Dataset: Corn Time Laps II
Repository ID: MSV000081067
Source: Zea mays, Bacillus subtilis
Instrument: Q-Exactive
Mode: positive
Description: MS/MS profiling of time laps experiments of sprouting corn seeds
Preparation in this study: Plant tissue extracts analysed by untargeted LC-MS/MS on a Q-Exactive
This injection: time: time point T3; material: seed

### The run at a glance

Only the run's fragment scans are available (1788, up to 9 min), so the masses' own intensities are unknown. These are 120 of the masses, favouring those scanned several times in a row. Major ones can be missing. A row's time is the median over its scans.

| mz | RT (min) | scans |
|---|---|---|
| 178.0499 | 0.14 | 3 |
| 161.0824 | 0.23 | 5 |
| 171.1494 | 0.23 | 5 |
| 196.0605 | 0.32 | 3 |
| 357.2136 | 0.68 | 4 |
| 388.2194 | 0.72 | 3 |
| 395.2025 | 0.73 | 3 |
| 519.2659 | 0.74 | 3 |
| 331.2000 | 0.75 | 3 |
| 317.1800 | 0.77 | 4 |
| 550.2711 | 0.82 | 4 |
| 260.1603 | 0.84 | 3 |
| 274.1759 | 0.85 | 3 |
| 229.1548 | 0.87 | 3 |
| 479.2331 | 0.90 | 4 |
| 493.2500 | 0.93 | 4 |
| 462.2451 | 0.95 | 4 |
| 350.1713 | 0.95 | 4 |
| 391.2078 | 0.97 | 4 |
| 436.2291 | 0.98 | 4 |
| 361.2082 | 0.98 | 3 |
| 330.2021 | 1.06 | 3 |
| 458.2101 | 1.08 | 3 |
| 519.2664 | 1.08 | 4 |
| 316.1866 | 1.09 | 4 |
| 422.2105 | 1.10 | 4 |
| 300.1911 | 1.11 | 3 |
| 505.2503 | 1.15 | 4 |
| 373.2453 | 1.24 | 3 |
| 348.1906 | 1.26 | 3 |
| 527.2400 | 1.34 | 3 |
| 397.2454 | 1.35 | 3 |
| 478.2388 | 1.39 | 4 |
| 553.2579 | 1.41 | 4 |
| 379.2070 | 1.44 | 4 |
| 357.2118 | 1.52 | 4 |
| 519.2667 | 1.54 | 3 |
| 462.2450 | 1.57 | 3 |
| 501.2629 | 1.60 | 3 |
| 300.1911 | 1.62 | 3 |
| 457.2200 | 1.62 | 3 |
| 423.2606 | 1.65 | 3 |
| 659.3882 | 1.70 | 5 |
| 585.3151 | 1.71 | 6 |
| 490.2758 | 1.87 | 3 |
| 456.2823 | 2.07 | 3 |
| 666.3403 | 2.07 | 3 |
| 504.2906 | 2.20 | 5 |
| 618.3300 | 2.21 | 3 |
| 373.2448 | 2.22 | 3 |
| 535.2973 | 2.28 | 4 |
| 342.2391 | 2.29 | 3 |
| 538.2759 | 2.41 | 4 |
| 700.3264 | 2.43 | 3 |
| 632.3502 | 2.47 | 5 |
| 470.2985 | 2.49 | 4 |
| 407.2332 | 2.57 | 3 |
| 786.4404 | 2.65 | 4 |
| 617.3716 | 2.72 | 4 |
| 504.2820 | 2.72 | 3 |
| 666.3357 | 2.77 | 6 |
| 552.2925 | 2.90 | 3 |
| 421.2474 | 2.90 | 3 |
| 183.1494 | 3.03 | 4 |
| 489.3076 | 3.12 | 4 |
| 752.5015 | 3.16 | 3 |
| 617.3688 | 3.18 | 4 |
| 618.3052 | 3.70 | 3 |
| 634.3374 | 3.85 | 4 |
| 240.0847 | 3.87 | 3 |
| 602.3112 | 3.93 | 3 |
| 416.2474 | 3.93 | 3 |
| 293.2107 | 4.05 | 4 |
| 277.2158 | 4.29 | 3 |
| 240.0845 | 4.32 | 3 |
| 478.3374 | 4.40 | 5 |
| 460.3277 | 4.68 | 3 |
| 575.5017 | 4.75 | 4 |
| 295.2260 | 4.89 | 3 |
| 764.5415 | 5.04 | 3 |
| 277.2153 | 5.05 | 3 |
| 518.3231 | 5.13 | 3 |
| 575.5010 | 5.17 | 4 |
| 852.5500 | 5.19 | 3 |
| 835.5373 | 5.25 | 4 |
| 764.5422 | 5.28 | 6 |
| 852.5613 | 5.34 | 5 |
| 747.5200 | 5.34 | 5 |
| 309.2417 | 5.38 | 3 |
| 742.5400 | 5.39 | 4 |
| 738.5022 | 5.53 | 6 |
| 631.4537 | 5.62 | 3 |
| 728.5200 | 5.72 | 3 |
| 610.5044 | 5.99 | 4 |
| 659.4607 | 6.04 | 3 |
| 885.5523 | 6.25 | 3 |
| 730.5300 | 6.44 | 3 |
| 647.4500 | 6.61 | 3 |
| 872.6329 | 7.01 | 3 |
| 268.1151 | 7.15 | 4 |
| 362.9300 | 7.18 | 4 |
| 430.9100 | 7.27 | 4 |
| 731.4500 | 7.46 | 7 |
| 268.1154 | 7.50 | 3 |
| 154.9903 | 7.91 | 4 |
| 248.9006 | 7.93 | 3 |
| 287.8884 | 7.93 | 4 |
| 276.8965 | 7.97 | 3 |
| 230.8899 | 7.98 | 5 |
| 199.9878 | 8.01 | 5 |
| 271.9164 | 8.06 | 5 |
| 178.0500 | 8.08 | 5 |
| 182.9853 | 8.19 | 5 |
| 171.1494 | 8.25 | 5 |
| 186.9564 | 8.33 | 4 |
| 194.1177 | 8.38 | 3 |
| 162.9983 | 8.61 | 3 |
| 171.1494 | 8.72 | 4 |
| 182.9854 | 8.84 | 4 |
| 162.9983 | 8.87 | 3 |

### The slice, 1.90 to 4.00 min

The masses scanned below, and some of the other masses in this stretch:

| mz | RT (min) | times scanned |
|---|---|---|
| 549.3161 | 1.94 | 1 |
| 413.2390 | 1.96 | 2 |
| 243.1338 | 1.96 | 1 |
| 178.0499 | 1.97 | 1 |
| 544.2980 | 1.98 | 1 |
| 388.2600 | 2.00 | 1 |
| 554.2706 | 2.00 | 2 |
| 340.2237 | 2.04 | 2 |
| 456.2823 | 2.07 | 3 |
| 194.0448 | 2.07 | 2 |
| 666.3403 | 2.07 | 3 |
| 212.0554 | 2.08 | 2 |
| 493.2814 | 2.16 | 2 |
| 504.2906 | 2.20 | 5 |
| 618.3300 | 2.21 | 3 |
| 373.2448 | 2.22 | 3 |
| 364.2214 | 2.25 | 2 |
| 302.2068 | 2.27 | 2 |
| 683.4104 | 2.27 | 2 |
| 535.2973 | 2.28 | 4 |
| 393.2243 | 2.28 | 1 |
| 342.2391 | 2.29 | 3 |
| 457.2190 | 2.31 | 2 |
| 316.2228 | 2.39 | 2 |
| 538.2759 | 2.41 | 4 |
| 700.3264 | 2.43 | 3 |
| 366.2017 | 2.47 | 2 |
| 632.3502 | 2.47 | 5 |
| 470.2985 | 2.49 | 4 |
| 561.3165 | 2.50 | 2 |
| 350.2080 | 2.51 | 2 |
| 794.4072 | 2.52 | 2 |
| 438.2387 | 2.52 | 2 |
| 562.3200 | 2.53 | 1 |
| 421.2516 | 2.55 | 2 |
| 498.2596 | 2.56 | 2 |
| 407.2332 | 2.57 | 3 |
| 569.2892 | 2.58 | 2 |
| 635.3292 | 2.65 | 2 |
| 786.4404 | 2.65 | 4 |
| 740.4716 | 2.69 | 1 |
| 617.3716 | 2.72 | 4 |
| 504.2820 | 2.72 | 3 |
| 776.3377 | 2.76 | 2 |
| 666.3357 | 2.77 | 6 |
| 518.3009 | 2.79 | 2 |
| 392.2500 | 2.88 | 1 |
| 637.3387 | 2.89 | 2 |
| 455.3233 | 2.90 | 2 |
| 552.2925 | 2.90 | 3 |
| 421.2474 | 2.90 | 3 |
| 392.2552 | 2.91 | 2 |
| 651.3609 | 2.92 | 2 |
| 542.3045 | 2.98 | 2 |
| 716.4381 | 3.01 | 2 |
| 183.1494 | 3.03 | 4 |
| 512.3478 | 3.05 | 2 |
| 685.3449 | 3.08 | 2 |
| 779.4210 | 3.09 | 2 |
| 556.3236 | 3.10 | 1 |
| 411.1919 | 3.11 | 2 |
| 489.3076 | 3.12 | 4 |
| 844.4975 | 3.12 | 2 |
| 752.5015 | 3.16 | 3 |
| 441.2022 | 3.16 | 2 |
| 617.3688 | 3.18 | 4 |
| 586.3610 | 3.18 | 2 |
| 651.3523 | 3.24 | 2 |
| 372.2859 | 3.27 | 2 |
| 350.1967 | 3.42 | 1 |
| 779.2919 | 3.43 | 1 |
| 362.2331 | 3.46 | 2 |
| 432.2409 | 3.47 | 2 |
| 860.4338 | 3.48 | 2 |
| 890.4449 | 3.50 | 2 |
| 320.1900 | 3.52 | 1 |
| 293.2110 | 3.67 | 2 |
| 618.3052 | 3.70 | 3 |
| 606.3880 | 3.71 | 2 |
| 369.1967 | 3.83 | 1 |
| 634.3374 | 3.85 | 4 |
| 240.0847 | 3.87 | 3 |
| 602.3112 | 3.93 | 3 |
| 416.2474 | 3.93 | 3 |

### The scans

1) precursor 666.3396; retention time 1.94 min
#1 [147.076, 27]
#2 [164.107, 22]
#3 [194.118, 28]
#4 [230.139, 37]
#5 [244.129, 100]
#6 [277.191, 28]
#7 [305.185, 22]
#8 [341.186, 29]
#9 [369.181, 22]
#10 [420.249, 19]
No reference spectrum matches. No formula scored well. By mass alone: 164.107 C10H14NO+, 147.076 C5H11N2O3+.

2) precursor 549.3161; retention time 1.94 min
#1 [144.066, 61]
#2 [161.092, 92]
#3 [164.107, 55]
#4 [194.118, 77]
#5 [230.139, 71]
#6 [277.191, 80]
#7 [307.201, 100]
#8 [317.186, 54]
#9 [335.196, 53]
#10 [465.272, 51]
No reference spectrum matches. Ranked ion formulas (unconfirmed): C29H45N2O8+ 0.24. By mass alone: 164.107 C10H14NO+, 161.092 C6H13N2O3+, 144.066 C6H10NO3+.

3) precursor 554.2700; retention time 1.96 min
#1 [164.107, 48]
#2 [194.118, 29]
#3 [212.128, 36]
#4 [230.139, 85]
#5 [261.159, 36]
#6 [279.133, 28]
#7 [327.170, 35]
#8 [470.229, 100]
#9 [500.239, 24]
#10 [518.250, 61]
C26H40N3O10+; most likely C26H39N3O10 as [M+H]+. No structure assigned. Confidence 0.91.
Peaks: 518.250 = C26H36N3O8+ loss of 2 H2O; 500.239 = C26H34N3O7+ loss of 3 H2O; 470.229 = C25H32N3O6+; 327.170 = C19H23N2O3+; 279.133 = C14H19N2O4+; 261.159 = C15H21N2O2+; 230.139 = C11H20NO4+; 212.128 = C11H18NO3+; 194.118 = C11H16NO2+; 164.107 = C10H14NO+
Possible structures for C26H39N3O10 [M+H]+ (probability): CC(C)CC(NCC(=O)C(O)C(O)C(O)CO)C(=O)N1CCCC1C(=O)NC(Cc1ccc(O)cc1)C(=O)O (in silico) (0.09); CCC(C)C(NCC(=O)C(O)C(O)C(O)CO)C(=O)N1CCCC1C(=O)NC(Cc1ccc(O)cc1)C(=O)O (in silico) (0.05); other (0.86)

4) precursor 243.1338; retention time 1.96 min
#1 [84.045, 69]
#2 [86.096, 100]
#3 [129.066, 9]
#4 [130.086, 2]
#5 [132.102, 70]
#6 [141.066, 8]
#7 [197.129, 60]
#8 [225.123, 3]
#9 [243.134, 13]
C11H19N2O4+; most likely C11H18N2O4 as [M+H]+. No structure assigned. Confidence 0.83. Likely class: Carboxylic acids and derivatives.
Peaks: 243.134 = C11H19N2O4+ (precursor); 197.129 = C10H17N2O2+ loss of CH2O2; 141.066 = C6H9N2O2+; 132.102 = C6H14NO2+; 129.066 = C5H9N2O2+; 86.096 = C5H12N+; 84.045 = C4H6NO+
Possible structures for C11H18N2O4 [M+H]+ (probability): 3-(5-butan-2-yl-3,6-dioxopiperazin-2-yl)propanoic acid, CCC(C)C1NC(=O)C(CCC(=O)O)NC1=O (0.04); PyroglutamylIsoleucine, CCC(C)C(NC(=O)C1CCC(=O)N1)C(=O)O (0.04); Pyroglutamylleucine, CC(C)CC(NC(=O)C1CCC(=O)N1)C(=O)O (0.04); other (0.88)

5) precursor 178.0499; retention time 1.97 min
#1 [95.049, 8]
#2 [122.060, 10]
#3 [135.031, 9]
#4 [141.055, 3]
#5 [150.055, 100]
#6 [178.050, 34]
C9H8NO3+; most likely C9H7NO3 as [M+H]+. No structure assigned. Confidence 0.82.
Peaks: 178.050 = C9H8NO3+ (precursor); 150.055 = C8H8NO2+ loss of CO; 122.060 = C7H8NO+ loss of C2O2; 95.049 = C6H7O+ loss of C3HNO2
Possible structures for C9H7NO3 [M+H]+ (probability): 5-Methoxyisatin, COc1ccc2c(c1)C(=O)C(=O)N2 (0.18); other (0.82)

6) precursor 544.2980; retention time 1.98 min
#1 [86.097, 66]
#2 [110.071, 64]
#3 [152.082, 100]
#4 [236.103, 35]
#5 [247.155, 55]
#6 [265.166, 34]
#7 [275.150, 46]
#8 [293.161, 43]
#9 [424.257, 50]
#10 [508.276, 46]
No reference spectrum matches. No formula scored well. Mass differences fit 2 H2O to 508.276. By mass alone: 152.082 C7H10N3O+, 110.071 C5H8N3+, 86.097 C5H12N+. Possible markers: 110.071 (histidine immonium), 86.097 (leucine or isoleucine immonium).

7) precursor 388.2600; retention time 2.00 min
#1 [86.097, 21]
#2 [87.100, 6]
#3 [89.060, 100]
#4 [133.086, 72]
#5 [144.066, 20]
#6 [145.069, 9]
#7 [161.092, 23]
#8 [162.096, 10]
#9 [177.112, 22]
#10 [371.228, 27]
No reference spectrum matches. No formula scored well. By mass alone: 161.092 C6H13N2O3+, 144.066 C6H10NO3+, 133.086 C6H13O3+, 89.060 C4H9O2+, 86.097 C5H12N+. Possible markers: 133.086 (polyethylene glycol unit), 89.060 (polyethylene glycol unit), 86.097 (leucine or isoleucine immonium).

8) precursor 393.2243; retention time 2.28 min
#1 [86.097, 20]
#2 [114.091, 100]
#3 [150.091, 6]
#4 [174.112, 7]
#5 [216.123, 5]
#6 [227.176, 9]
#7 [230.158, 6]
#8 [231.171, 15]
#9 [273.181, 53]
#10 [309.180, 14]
C17H33N2O8+; most likely C17H32N2O8 as [M+H]+. No structure assigned. Confidence 0.73.
Peaks: 309.180 = C16H25N2O4+; 273.181 = C13H25N2O4+; 231.171 = C11H23N2O3+; 227.176 = C12H23N2O2+; 216.123 = C10H18NO4+; 174.112 = C8H16NO3+; 150.091 = C9H12NO+; 114.091 = C6H12NO+; 86.097 = C5H12N+

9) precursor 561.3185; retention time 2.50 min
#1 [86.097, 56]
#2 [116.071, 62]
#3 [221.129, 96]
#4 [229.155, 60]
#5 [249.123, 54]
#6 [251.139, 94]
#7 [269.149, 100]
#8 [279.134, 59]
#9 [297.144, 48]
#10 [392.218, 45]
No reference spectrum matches. No formula scored well. By mass alone: 116.071 C5H10NO2+, 86.097 C5H12N+. Possible markers: 86.097 (leucine or isoleucine immonium).

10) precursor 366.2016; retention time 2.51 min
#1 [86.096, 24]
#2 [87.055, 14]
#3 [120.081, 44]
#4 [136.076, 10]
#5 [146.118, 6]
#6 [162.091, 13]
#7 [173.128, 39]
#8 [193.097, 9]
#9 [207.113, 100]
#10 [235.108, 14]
C18H28N3O5+; most likely C18H27N3O5 as [M+H]+. No structure assigned. This scan alone may not settle the call. Confidence 0.92.
Peaks: 235.108 = C12H15N2O3+; 207.113 = C11H15N2O2+; 193.097 = C10H13N2O2+; 173.128 = C8H17N2O2+; 162.091 = C10H12NO+; 146.118 = C7H16NO2+; 136.076 = C8H10NO+; 120.081 = C8H10N+; 87.055 = C3H7N2O+; 86.096 = C5H12N+
Possible structures for C18H27N3O5 [M+H]+ (probability): Ser-Phe-Leu, CC(C)CC(NC(=O)C(Cc1ccccc1)NC(=O)C(N)CO)C(=O)O (0.18); Ser-Phe-Ile, CCC(C)C(NC(=O)C(Cc1ccccc1)NC(=O)C(N)CO)C(=O)O (0.12); other (0.70)

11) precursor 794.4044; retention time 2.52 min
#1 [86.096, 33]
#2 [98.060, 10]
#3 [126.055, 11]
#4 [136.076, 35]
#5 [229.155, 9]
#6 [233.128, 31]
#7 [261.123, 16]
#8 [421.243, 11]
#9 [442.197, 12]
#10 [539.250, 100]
C40H56N7O10+; most likely C40H55N7O10 as [M+H]+. No structure assigned. This scan alone may not settle the call. Confidence 0.89.
Peaks: 539.250 = C28H35N4O7+; 261.123 = C14H17N2O3+; 233.128 = C13H17N2O2+; 229.155 = C11H21N2O3+; 136.076 = C8H10NO+; 126.055 = C6H8NO2+; 98.060 = C5H8NO+; 86.096 = C5H12N+

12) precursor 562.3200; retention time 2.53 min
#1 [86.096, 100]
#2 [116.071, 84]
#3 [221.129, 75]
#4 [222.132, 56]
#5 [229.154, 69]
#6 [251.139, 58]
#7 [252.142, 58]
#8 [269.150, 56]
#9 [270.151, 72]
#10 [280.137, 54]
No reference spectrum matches. No formula scored well. By mass alone: 116.071 C5H10NO2+, 86.096 C5H12N+. Possible markers: 86.096 (leucine or isoleucine immonium).

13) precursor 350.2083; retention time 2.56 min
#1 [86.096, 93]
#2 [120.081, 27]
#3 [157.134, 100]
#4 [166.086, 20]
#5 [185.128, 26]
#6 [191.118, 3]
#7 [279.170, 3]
Likely Ile-Ala-Phe, CCC(C)C(N)C(=O)NC(C)C(=O)NC(Cc1ccccc1)C(=O)O or a close isomer (C18H27N3O4, [M+H]+). Confidence 0.72.
Peaks: 185.128 = C9H17N2O2+; 166.086 = C9H12NO2+; 157.134 = C8H17N2O+; 120.081 = C8H10N+; 86.096 = C5H12N+

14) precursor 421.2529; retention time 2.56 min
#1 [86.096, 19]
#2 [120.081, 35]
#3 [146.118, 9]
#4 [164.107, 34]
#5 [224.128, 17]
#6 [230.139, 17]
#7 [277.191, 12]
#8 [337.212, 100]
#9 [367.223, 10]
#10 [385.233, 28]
Best ion formula, uncertain: C19H37N2O8+. Confidence 0.56.
Peaks: 385.233 = C19H33N2O6+ loss of 2 H2O; 367.223 = C19H31N2O5+ loss of 3 H2O; 337.212 = C18H29N2O4+; 277.191 = C16H25N2O2+; 230.139 = C11H20NO4+; 224.128 = C12H18NO3+; 164.107 = C10H14NO+; 146.118 = C7H16NO2+; 120.081 = C8H10N+; 86.096 = C5H12N+
Possible structures for C19H36N2O8 [M+H]+ (probability): COC(=O)C(CC(C)C)NC(=O)C(CC(C)C)NCC(=O)C(O)C(O)C(O)CO (in silico) (0.15); other (0.85)

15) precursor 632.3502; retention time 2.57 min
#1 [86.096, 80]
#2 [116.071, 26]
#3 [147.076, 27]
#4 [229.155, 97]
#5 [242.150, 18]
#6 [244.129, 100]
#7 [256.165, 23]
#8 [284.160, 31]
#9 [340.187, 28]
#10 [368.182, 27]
C28H50N5O11+; most likely C28H49N5O11 as [M+H]+. No structure assigned. This scan alone may not settle the call. Confidence 0.84.
Peaks: 368.182 = C17H26N3O6+; 340.187 = C16H26N3O5+; 284.160 = C13H22N3O4+; 256.165 = C12H22N3O3+; 244.129 = C10H18N3O4+; 242.150 = C11H20N3O3+; 229.155 = C11H21N2O3+; 147.076 = C5H11N2O3+; 116.071 = C5H10NO2+; 86.096 = C5H12N+

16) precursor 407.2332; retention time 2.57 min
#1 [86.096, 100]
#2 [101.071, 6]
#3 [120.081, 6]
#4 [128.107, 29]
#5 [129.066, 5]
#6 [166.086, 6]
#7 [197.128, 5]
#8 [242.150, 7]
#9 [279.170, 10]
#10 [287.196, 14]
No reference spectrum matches. No formula scored well. By mass alone: 120.081 C8H10N+, 101.071 C4H9N2O+, 86.096 C5H12N+. Possible markers: 86.096 (leucine or isoleucine immonium).

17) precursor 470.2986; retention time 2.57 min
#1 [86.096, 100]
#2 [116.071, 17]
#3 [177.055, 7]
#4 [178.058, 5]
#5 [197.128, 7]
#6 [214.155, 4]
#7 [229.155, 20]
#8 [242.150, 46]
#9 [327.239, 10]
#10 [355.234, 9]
C22H40N5O6+; most likely C22H39N5O6 as [M+H]+. No structure assigned. Confidence 0.78.
Peaks: 355.234 = C17H31N4O4+; 327.239 = C16H31N4O3+; 242.150 = C11H20N3O3+; 229.155 = C11H21N2O3+; 214.155 = C10H20N3O2+; 197.128 = C10H17N2O2+; 177.055 = C10H9O3+; 116.071 = C5H10NO2+; 86.096 = C5H12N+

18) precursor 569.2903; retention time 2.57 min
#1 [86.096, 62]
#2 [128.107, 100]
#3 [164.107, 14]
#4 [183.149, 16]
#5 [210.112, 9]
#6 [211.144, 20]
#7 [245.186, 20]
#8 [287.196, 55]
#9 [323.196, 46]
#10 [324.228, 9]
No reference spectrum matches. No formula scored well. Mass differences fit C12H20O10 to 245.186. By mass alone: 86.096 C5H12N+. Possible markers: 86.096 (leucine or isoleucine immonium).

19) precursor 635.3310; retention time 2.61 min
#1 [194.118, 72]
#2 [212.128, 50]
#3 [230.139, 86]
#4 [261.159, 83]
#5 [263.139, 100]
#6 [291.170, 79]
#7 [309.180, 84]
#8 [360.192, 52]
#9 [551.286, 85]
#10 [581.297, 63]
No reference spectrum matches. No formula scored well.

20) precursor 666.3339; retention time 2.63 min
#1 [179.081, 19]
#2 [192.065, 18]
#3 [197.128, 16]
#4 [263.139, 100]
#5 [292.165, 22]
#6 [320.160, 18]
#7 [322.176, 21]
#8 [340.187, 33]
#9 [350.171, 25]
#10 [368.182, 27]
Best ion formula, uncertain: C31H48N5O11+. This scan alone may not settle the call. Confidence 0.73.
Peaks: 368.182 = C17H26N3O6+; 350.171 = C17H24N3O5+; 340.187 = C16H26N3O5+; 322.176 = C16H24N3O4+; 320.160 = C16H22N3O4+; 292.165 = C15H22N3O3+; 263.139 = C14H19N2O3+; 197.128 = C10H17N2O2+; 192.065 = C10H10NO3+; 179.081 = C9H11N2O2+

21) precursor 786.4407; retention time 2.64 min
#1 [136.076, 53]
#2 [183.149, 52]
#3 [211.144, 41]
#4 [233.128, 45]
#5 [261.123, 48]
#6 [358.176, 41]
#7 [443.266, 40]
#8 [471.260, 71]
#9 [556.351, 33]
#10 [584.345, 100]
Best ion formula, uncertain: C39H60N7O10+. Confidence 0.58.
Peaks: 261.123 = C14H17N2O3+; 233.128 = C13H17N2O2+; 211.144 = C11H19N2O2+; 183.149 = C10H19N2O+; 136.076 = C8H10NO+

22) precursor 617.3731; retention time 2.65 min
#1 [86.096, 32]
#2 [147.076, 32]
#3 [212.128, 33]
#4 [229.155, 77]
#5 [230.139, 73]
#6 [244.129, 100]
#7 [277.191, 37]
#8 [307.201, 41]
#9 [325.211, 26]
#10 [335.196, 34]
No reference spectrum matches. No formula scored well. By mass alone: 147.076 C5H11N2O3+, 86.096 C5H12N+. Possible markers: 86.096 (leucine or isoleucine immonium).

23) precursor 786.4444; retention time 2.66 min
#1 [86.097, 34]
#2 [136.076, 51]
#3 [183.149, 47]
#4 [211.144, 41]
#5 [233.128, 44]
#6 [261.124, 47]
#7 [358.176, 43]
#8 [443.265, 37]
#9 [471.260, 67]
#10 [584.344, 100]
Best ion formula, uncertain: C39H60N7O10+. Confidence 0.58.
Peaks: 261.124 = C14H17N2O3+; 233.128 = C13H17N2O2+; 211.144 = C11H19N2O2+; 183.149 = C10H19N2O+; 136.076 = C8H10NO+; 86.097 = C5H12N+

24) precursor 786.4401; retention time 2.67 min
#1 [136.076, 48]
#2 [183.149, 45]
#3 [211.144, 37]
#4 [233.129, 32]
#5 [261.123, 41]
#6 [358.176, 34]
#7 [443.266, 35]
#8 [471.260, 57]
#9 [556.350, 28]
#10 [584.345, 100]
Best ion formula, uncertain: C39H60N7O10+. Confidence 0.58.
Peaks: 261.123 = C14H17N2O3+; 233.129 = C13H17N2O2+; 211.144 = C11H19N2O2+; 183.149 = C10H19N2O+; 136.076 = C8H10NO+

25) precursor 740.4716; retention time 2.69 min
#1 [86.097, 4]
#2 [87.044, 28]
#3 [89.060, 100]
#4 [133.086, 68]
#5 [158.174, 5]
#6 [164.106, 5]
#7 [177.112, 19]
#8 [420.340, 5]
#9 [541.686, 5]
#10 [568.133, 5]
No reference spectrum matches. Ranked ion formulas (unconfirmed): C43H66NO9+ 0.29. By mass alone: 133.086 C6H13O3+, 89.060 C4H9O2+, 87.044 C4H7O2+. Possible markers: 133.086 (polyethylene glycol unit), 89.060 (polyethylene glycol unit).

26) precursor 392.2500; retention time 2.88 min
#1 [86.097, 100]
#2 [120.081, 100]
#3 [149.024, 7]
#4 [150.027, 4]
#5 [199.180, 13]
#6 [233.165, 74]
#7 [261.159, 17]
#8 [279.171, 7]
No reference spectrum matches. No formula scored well. By mass alone: 120.081 C8H10N+, 86.097 C5H12N+. Possible markers: 120.081 (phenylalanine immonium), 86.097 (leucine or isoleucine immonium).

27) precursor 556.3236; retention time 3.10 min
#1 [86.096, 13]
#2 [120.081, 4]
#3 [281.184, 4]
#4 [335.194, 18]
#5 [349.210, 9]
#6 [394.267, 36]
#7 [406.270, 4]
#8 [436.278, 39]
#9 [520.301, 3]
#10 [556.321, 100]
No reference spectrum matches. No formula scored well. By mass alone: 120.081 C8H10N+, 86.096 C5H12N+. Possible markers: 86.096 (leucine or isoleucine immonium).

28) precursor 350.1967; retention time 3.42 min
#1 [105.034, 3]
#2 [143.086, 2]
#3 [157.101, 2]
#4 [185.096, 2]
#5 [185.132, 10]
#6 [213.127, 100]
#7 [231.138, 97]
Best ion formula, uncertain: C19H28NO5+. Confidence 0.65.
Peaks: 231.138 = C15H19O2+; 213.127 = C15H17O+; 185.132 = C14H17+

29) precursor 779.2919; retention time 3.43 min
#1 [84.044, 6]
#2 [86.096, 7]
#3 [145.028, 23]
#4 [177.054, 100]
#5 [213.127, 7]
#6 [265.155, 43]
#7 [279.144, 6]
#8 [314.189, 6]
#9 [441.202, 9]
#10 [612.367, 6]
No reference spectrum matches. No formula scored well. By mass alone: 86.096 C5H12N+, 84.044 C4H6NO+.

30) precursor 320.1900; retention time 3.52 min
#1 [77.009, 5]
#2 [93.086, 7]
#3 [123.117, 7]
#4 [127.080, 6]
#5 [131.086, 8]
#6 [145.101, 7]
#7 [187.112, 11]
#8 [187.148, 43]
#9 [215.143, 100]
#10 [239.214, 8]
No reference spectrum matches. Ranked ion formulas (unconfirmed): C15H30NO4S+ 0.26. By mass alone: 145.101 C11H13+, 131.086 C10H11+, 123.117 C9H15+.

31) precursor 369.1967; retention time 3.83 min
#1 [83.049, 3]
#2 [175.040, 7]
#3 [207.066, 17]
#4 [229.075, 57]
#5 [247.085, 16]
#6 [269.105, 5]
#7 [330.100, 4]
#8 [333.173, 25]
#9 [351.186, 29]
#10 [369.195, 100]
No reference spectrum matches. Ranked ion formulas (unconfirmed): C16H35O5P2+ 0.09. Mass differences fit H2O to 351.186.

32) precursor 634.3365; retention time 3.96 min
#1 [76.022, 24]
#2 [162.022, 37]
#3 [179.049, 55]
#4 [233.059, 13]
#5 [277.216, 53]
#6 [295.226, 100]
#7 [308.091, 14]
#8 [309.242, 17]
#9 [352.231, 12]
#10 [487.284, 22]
Best ion formula, uncertain: C29H52N3O10S+. Confidence 0.59.
Peaks: 487.284 = C24H43N2O6S+; 309.242 = C19H33O3+; 295.226 = C18H31O3+; 277.216 = C18H29O2+; 162.022 = C5H8NO3S+; 76.022 = C2H6NS+
Possible structures for C29H51N3O10S [M+H]+ (probability): CCCCCC(O)C(CC(=O)CCCCCCCCC(=O)OC)SCC(NC(=O)CCC(N)C(=O)O)C(=O)NCC(=O)O (in silico) (0.08); CCCCCCC(=O)CC(SCC(NC(=O)CCC(N)C(=O)O)C(=O)NCC(=O)O)C(O)CCCCCCCC(=O)OC (in silico) (0.04); other (0.88)

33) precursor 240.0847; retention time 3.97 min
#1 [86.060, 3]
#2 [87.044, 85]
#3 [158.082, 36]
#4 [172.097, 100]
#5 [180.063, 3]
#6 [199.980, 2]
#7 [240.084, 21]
C9H15NNaO5+; most likely C9H15NO5 as [M+Na]+. No structure assigned. This ion alone may not settle the call. Confidence 0.88.
Peaks: 240.084 = C9H15NNaO5+ (precursor); 172.097 = C8H14NO3+ loss of CHNaO2; 158.082 = C7H12NO3+ loss of C2H3NaO2; 87.044 = C4H7O2+

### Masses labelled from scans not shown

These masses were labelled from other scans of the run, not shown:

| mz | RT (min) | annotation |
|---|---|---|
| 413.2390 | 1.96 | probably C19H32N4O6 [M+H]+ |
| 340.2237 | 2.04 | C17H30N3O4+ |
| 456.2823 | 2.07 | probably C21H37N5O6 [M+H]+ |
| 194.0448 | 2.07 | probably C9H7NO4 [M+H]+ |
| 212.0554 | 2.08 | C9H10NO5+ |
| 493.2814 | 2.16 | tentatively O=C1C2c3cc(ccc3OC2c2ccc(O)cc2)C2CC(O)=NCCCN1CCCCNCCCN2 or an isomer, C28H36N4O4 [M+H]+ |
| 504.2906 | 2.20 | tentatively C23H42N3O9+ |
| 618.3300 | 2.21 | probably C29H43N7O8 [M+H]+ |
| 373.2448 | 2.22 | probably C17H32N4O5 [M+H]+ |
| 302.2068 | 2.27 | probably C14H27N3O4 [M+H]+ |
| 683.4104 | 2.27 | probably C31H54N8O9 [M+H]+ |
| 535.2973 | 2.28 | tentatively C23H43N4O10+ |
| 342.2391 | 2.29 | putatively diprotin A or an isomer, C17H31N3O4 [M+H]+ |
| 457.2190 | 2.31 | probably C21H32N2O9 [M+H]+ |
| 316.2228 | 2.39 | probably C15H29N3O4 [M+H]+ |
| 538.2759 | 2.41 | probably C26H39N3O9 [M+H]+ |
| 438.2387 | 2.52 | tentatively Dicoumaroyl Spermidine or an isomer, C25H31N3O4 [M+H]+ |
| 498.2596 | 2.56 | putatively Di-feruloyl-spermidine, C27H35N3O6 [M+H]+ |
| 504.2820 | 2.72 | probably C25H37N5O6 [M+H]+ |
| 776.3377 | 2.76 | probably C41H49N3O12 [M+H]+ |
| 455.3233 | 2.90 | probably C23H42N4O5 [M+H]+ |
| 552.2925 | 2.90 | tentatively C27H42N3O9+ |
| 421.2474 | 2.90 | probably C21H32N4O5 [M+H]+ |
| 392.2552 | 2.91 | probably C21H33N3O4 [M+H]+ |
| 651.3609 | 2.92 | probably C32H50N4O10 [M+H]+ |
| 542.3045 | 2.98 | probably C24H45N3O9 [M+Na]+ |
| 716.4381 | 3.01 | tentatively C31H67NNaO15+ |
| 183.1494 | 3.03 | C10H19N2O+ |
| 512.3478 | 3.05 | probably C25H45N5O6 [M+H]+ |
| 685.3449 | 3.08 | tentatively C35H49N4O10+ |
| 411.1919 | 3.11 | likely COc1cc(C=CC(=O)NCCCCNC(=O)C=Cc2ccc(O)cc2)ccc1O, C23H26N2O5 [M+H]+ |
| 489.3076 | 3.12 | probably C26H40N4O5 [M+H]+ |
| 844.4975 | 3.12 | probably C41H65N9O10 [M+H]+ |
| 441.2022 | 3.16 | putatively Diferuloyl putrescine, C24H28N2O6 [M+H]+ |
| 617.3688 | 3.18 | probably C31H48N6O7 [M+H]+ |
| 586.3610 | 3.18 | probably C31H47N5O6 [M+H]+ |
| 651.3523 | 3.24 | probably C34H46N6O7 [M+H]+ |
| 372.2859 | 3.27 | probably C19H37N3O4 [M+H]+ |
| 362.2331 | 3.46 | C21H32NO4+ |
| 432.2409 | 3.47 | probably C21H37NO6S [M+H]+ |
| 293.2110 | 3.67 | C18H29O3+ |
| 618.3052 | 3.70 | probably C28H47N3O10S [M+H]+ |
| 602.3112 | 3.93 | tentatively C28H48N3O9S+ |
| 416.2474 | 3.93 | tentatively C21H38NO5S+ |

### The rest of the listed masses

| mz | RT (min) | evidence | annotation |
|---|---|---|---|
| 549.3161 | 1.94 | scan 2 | unlabelled |
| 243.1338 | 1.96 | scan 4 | probably C11H18N2O4 [M+H]+ |
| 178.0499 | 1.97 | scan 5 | probably C9H7NO3 [M+H]+ |
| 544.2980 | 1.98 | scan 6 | unlabelled |
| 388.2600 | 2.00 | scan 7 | unlabelled |
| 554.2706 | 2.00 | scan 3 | probably C26H39N3O10 [M+H]+ |
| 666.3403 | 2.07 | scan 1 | unlabelled |
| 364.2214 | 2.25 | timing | probably [M+Na]+ of the molecule that gives 342.2391 (putatively diprotin A or an isomer) |
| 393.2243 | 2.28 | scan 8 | probably C17H32N2O8 [M+H]+ |
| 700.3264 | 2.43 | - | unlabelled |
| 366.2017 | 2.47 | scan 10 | probably C18H27N3O5 [M+H]+ |
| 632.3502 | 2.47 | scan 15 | probably C28H49N5O11 [M+H]+ |
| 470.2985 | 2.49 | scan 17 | probably C22H39N5O6 [M+H]+ |
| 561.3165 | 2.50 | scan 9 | unlabelled |
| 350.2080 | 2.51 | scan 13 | likely Ile-Ala-Phe or an isomer, C18H27N3O4 [M+H]+ |
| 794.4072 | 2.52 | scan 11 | probably C40H55N7O10 [M+H]+ |
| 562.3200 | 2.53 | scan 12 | unlabelled |
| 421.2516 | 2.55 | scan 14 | tentatively C19H37N2O8+ |
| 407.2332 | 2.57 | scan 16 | unlabelled |
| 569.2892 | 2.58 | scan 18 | unlabelled |
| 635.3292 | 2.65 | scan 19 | unlabelled |
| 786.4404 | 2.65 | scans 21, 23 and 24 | tentatively C39H60N7O10+ |
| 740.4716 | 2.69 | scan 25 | unlabelled |
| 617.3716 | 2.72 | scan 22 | unlabelled |
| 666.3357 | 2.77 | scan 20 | tentatively C31H48N5O11+ |
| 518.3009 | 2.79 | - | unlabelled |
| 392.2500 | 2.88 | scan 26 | unlabelled |
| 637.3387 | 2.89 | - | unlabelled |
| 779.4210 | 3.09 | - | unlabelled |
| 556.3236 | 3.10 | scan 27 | unlabelled |
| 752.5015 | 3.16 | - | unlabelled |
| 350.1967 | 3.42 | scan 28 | tentatively C19H28NO5+ |
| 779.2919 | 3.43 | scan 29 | unlabelled |
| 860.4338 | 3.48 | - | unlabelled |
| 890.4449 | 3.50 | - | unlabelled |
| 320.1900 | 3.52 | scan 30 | unlabelled |
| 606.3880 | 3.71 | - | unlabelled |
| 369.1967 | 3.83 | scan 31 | unlabelled |
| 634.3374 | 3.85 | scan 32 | tentatively C29H52N3O10S+ |
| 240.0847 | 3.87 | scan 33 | probably C9H15NO5 [M+Na]+ |

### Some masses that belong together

- At 2.29 min, 2 masses probably come from one molecule, putatively diprotin A or an isomer (C17H31N3O4): 342.2391 [M+H]+ and 364.2214 [M+Na]+.